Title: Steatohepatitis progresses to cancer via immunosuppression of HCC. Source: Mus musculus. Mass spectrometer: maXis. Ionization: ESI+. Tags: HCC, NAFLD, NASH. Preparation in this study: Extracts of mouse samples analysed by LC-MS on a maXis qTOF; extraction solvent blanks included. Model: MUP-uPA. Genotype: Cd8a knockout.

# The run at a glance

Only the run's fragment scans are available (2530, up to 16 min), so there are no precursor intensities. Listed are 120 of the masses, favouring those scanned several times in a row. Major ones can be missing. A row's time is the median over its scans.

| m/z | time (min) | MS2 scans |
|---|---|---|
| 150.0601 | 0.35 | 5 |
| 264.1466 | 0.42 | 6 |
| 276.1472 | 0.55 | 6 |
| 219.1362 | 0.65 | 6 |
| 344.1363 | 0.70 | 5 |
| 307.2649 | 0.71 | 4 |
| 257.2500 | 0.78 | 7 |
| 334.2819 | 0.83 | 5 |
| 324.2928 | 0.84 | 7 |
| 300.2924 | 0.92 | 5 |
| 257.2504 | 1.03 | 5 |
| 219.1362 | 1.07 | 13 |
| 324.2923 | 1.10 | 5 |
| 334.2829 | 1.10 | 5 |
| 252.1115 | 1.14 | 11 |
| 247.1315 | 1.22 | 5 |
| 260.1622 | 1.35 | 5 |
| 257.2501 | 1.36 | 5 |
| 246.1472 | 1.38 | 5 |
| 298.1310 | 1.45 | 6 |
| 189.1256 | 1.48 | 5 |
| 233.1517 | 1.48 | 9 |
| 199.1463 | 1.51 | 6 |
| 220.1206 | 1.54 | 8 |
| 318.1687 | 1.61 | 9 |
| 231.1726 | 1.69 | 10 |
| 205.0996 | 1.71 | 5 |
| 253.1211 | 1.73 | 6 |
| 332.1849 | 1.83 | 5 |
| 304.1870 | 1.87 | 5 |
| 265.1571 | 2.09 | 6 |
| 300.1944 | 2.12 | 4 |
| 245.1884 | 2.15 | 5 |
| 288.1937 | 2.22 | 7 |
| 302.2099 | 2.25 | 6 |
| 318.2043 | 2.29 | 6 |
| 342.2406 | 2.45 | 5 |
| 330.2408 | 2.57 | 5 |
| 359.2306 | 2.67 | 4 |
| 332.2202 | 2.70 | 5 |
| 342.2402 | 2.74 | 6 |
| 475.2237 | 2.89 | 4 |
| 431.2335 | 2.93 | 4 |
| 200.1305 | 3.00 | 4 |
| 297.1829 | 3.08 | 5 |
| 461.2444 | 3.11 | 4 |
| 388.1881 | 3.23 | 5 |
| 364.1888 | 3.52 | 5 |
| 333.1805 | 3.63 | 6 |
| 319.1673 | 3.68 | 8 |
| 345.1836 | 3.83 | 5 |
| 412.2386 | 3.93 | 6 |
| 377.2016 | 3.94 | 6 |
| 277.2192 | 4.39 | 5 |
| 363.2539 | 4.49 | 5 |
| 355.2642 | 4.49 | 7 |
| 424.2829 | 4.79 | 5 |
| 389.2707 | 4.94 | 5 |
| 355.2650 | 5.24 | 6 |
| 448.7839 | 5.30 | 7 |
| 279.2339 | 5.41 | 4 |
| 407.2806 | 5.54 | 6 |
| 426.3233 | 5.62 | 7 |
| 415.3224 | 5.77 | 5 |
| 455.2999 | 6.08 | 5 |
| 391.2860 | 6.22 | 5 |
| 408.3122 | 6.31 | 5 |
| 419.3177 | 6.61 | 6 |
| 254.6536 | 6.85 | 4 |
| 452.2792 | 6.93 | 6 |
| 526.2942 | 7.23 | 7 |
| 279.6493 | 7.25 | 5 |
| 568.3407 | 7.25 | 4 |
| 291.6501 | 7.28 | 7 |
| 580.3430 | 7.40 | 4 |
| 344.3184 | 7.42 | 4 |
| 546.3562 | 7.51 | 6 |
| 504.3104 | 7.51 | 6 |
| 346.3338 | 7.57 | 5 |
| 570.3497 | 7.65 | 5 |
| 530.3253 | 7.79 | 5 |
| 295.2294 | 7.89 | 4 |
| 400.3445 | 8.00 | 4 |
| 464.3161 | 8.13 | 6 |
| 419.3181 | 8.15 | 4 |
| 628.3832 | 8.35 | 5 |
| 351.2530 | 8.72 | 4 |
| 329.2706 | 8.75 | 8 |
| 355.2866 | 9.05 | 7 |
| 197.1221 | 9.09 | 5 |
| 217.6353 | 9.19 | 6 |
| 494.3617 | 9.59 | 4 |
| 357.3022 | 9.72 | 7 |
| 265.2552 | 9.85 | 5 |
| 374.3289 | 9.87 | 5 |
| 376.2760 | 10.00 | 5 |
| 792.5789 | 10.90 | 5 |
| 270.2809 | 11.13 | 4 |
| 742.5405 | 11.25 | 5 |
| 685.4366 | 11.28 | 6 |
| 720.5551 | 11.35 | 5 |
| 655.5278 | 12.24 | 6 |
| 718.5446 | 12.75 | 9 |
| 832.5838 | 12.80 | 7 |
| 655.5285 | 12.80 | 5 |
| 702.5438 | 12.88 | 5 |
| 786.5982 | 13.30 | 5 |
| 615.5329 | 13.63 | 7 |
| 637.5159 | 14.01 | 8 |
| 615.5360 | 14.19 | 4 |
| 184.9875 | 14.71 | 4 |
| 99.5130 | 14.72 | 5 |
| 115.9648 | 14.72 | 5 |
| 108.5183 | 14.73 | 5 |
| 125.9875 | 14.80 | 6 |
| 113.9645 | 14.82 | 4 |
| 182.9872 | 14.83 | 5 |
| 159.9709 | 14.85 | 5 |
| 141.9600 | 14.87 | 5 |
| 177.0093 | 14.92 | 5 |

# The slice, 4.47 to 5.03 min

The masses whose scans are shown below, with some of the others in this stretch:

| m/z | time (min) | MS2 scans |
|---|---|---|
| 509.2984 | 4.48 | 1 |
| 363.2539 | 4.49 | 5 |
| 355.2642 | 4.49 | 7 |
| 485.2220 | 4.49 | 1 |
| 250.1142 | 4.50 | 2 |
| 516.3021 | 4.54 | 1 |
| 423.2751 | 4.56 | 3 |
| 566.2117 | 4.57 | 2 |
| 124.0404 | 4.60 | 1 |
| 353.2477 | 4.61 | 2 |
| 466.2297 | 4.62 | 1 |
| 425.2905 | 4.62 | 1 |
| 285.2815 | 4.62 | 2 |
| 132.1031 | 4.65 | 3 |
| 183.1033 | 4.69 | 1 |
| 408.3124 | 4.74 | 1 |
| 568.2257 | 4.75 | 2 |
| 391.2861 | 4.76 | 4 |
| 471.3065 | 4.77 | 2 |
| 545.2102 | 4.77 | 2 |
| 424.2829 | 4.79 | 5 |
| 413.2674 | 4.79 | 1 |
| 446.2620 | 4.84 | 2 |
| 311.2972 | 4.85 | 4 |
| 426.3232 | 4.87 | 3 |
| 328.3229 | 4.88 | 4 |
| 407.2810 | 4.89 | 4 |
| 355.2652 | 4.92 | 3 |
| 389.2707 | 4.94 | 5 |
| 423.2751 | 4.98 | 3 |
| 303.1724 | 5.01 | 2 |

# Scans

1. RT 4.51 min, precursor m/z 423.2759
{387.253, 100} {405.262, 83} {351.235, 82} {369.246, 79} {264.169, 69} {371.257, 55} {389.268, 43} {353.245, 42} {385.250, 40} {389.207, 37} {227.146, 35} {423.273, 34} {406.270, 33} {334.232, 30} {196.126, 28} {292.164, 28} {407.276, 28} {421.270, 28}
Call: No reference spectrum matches. Ranked ion formulas (unconfirmed): C22H40NaO6+ 0.17. Mass differences fit 2 H2O to 387.253, 3 H2O to 369.246.

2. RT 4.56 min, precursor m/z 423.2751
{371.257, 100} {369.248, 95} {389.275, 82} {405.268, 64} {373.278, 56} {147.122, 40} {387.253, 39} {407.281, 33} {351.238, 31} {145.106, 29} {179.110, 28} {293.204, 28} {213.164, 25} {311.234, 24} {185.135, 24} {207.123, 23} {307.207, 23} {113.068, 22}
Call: Ion formula probably C24H39O6+.

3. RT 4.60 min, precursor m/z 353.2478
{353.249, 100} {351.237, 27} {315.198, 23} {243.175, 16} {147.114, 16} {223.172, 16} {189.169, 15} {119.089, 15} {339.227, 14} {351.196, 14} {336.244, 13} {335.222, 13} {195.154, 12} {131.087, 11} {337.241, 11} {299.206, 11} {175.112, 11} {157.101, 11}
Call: Ion formula probably C24H33O2+. This scan alone may not settle the call.

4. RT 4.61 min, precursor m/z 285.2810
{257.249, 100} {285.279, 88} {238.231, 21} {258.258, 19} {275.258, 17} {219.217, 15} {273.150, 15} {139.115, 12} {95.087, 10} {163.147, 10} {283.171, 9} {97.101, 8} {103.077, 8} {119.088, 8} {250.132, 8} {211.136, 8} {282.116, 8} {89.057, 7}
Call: [M+H]+ of C18H36O2; a weak lead is ethyl hexadecanoate, CCCCCCCCCCCCCCCC(=O)OCC or something close to it. Likely class: Fatty Acyls.
Assigned peaks: 95.087 C7H11+; 97.101 C7H13+; 103.077 C5H11O2+; 257.249 C16H33O2+ (loss of C2H4); 285.279 precursor

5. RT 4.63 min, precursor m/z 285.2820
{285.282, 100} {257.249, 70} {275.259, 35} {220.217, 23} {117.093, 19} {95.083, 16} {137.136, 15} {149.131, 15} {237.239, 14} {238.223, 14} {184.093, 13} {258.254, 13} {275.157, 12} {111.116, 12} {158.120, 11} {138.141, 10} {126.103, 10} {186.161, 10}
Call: Ion formula probably C18H37O2+. This scan alone may not settle the call.

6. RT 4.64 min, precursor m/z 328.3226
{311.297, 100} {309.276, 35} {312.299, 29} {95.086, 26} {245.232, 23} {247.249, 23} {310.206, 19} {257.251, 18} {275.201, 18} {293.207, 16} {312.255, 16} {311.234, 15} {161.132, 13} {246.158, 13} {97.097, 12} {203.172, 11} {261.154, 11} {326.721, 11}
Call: Ion formula probably C20H42NO2+. Much of the strong signal is not assigned to this ion.

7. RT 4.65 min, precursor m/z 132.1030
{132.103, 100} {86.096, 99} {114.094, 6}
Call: Likely formula C6H13NO2 ([M+H]+, ion C6H14NO2+). This scan alone may not settle the call.
Possible structures for C6H13NO2 [M+H]+ (probability): Isoleucine, CCC(C)C(N)C(=O)O 0.27; Leucine, CC(C)CC(N)C(=O)O 0.05; (2-amino-3-methylbutan-2-yl) formate, CC(C)C(C)(N)OC=O 0.04; none of these 0.64
Assigned peaks: 86.096 C5H12N+ (loss of CH2O2); 132.103 precursor

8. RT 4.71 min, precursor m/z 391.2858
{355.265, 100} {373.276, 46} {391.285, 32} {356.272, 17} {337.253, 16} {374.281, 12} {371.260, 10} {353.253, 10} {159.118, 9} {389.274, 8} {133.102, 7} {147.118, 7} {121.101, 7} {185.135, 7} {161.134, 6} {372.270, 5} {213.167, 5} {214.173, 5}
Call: Composition C24H39O4+; not identified further. Likely class: Steroids and steroid derivatives.
Assigned peaks: 121.101 C9H13+; 133.102 C10H13+; 147.118 C11H15+; 159.118 C12H15+; 161.134 C12H17+; 185.135 C14H17+; 213.167 C16H21+; 337.253 C24H33O+ (loss of 3 H2O); 355.265 C24H35O2+ (loss of 2 H2O); 373.276 C24H37O3+ (loss of H2O); 391.285 precursor

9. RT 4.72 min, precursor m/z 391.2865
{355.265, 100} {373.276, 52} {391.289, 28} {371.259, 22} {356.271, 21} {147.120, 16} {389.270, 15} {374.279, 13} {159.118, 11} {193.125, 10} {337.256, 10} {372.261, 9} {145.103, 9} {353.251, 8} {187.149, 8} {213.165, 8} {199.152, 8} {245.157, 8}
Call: Composition C24H39O4+; not identified further. Likely class: Steroids and steroid derivatives.
Assigned peaks: 145.103 C11H13+; 159.118 C12H15+; 187.149 C14H19+; 193.125 C12H17O2+; 213.165 C16H21+; 245.157 C16H21O2+; 337.256 C24H33O+ (loss of 3 H2O); 355.265 C24H35O2+ (loss of 2 H2O); 373.276 C24H37O3+ (loss of H2O); 391.289 precursor

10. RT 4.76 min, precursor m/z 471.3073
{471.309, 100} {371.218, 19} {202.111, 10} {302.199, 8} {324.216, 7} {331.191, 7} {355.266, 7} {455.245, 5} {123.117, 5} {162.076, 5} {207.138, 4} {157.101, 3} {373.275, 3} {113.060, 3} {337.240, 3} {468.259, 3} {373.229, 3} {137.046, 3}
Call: Ion formula probably C29H43O5+. This scan alone may not settle the call.

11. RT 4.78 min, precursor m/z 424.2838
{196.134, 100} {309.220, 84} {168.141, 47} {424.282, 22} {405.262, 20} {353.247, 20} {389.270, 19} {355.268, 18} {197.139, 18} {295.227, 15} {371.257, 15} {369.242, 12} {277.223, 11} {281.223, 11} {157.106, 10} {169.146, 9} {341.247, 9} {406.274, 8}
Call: Likely formula C22H37N3O5 ([M+H]+, ion C22H38N3O5+).
Assigned peaks: 168.141 C10H18NO+; 196.134 C11H18NO2+; 281.223 C16H29N2O2+; 309.220 C17H29N2O3+; 341.247 C18H33N2O4+ (loss of C4H5NO); 353.247 C19H33N2O4+ (loss of C3H5NO); 369.242 C19H33N2O5+ (loss of C3H5N); 371.257 C19H35N2O5+ (loss of C3H3N); 406.274 C22H36N3O4+ (loss of H2O)

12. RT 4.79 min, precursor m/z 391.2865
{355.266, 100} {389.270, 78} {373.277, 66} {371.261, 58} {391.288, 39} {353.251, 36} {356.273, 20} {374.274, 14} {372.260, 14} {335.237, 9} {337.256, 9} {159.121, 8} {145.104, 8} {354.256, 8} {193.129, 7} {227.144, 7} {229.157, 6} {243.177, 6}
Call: Composition C24H39O4+; not identified further.

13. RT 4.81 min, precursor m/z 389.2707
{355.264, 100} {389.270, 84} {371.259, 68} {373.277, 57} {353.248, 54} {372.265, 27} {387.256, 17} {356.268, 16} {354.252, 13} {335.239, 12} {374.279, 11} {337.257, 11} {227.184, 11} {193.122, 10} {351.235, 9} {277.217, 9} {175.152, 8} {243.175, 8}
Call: Composition C24H37O4+; not identified further.

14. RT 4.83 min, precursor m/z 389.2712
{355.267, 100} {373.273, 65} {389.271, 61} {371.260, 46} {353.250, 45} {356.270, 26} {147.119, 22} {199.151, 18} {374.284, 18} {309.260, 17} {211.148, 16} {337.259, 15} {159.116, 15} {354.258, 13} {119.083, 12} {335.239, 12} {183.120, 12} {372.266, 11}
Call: Composition C24H37O4+; not identified further. Possibly formed in the source.

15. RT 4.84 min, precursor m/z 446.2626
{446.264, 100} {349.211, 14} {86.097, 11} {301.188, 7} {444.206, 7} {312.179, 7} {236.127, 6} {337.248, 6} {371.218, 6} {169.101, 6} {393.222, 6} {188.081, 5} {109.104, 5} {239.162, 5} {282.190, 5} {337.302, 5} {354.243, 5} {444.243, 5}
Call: Elutes with scan 11, and together they fit one molecule, C22H37N3O5, as [M+H]+ there and [M+Na]+ here. So this ion is probably C22H37N3NaO5+.
Assigned peaks: 86.097 C5H12N+; 282.190 C19H24NO+; 371.218 C21H32NaO4+ (loss of CH5N3O); 446.264 precursor

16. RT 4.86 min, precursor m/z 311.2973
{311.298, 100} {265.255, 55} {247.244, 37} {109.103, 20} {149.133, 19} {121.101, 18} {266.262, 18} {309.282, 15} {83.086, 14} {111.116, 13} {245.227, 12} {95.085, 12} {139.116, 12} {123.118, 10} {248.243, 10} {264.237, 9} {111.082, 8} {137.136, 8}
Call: A weak lead: FA 18:1 ethyl ester, C20H38O2, [M+H]+.
Assigned peaks: 83.086 C6H11+; 95.085 C7H11+; 109.103 C8H13+; 111.082 C7H11O+; 111.116 C8H15+; 121.101 C9H13+; 123.118 C9H15+; 149.133 C11H17+; 245.227 C18H29+; 247.244 C18H31+; 265.255 C18H33O+ (loss of C2H6O); 311.298 precursor

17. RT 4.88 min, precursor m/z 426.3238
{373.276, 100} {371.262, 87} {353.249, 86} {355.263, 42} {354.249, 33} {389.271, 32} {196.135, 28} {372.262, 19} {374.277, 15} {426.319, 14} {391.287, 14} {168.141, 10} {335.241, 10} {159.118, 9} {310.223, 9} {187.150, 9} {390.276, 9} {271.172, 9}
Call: Composition C24H44NO5+; not identified further. Much of the strong signal is not assigned to this ion.

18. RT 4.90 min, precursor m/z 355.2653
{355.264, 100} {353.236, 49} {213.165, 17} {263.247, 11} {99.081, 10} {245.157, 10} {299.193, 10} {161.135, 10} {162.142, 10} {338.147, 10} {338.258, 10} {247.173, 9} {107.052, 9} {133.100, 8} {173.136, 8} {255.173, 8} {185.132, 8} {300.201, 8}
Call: Composition C24H35O2+; not identified further. This scan alone may not settle the call.

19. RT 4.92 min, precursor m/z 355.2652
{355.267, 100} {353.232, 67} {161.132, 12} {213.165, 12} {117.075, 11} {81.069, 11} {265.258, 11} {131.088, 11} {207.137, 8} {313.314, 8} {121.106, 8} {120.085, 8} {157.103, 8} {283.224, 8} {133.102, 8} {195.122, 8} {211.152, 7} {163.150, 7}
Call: Composition C24H35O2+; not identified further. This scan alone may not settle the call.

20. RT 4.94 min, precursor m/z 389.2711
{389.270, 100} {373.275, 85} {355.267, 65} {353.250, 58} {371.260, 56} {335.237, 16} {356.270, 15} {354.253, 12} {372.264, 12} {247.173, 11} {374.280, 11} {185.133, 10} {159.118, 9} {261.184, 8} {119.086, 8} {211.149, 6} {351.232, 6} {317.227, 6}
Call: Composition C24H37O4+; not identified further. Possibly formed in the source.

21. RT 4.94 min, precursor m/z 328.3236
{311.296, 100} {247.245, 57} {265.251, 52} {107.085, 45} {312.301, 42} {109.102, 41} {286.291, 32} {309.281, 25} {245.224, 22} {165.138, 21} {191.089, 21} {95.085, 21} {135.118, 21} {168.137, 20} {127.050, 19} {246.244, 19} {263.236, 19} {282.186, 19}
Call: Ion formula probably C20H42NO2+.

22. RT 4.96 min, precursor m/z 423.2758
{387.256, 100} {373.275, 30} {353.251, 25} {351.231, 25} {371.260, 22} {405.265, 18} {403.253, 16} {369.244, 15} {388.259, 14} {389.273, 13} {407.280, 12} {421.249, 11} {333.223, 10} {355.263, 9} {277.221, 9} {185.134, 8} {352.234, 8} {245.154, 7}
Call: Likely formula C24H38O6 ([M+H]+, ion C24H39O6+). Likely class: Steroids and steroid derivatives.
Possible structures for C24H38O6 [M+H]+ (probability): CC(CCC(=O)O)C1CCC2C3C(OO)C=C4CC(O)CCC4(C)C3CC(O)C12C 0.04; CC(CCC(=O)O)C1CCC2C3C(O)CC4CC(O)CCC4(C)C3C(=O)C(O)C12C 0.04; CC(CCC(=O)O)C1CCC2C3C(O)C(=O)C4CC(O)CCC4(C)C3CC(O)C12C 0.03; none of these 0.89
Assigned peaks: 185.134 C14H17+; 245.154 C16H21O2+; 277.221 C18H29O2+; 333.223 C24H29O+; 351.231 C24H31O2+; 369.244 C24H33O3+ (loss of 3 H2O); 387.256 C24H35O4+ (loss of 2 H2O); 405.265 C24H37O5+ (loss of H2O)

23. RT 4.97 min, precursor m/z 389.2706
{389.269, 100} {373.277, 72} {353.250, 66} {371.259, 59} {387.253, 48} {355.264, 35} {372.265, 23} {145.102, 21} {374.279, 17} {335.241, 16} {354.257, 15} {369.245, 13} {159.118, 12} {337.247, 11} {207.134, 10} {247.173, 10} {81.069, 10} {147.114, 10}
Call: Composition C24H37O4+; not identified further.

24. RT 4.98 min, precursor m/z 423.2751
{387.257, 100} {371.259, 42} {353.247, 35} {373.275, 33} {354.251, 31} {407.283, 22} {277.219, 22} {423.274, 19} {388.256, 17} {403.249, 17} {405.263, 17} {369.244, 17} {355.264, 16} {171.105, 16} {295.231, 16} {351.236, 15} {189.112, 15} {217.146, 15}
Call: Ion formula probably C24H39O6+.

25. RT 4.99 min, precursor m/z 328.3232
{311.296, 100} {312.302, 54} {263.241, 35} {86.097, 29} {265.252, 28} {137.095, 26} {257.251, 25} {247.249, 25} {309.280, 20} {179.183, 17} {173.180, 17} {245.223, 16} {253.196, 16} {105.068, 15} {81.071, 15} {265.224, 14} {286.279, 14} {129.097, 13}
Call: Ion formula probably C20H42NO2+.

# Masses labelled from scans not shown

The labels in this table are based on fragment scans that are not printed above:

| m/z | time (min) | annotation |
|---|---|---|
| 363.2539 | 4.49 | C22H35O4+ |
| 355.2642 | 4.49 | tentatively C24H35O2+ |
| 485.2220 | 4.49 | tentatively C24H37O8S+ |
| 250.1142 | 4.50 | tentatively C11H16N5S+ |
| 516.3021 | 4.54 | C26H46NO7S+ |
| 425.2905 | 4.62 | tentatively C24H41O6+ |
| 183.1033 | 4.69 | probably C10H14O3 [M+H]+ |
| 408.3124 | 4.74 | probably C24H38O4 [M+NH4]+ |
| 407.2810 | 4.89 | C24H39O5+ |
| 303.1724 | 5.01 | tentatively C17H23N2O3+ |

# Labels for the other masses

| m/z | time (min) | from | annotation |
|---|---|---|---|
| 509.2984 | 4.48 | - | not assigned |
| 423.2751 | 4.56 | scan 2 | tentatively C24H39O6+ |
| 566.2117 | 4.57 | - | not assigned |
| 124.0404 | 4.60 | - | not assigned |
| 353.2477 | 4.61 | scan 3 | tentatively C24H33O2+ |
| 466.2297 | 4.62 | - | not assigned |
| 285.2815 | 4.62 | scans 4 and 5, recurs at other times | tentatively ethyl hexadecanoate or an isomer, C18H36O2 [M+H]+ (perhaps background, or a peak's tail) |
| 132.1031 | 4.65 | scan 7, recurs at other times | probably C6H13NO2 [M+H]+ (perhaps background, or a peak's tail) |
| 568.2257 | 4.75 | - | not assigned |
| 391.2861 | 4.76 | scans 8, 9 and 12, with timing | probably [M+H]+ of the molecule that gives 408.3124 (C24H38O4) |
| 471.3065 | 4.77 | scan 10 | tentatively C29H43O5+ |
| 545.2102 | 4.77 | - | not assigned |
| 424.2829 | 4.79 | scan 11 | probably C22H37N3O5 [M+H]+ |
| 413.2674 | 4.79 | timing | probably [M+Na]+ of the molecule that gives 408.3124 (C24H38O4) |
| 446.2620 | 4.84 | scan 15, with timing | probably [M+Na]+ of the molecule that gives 424.2829 (C22H37N3O5) |
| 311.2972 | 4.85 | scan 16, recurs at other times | tentatively FA 18:1 ethyl ester, C20H38O2 [M+H]+ (perhaps background, or a peak's tail) |
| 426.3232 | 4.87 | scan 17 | probably C24H44NO5+ (the spectrum may be mixed) |
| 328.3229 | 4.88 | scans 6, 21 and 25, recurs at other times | tentatively C20H42NO2+ (the spectrum may be mixed) (perhaps background, or a peak's tail) |
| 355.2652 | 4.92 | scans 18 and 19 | probably C24H35O2+ |
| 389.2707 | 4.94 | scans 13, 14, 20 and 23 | probably C24H37O4+ |
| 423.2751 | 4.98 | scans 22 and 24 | probably C24H38O6 [M+H]+ |

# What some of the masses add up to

- At 4.74 min, 3 masses probably come from one molecule, C24H38O4: 408.3124 [M+NH4]+, 391.2861 [M+H]+ and 413.2674 [M+Na]+.
- At 4.79 min, 2 masses probably come from one molecule, C22H37N3O5: 424.2829 [M+H]+ and 446.2620 [M+Na]+.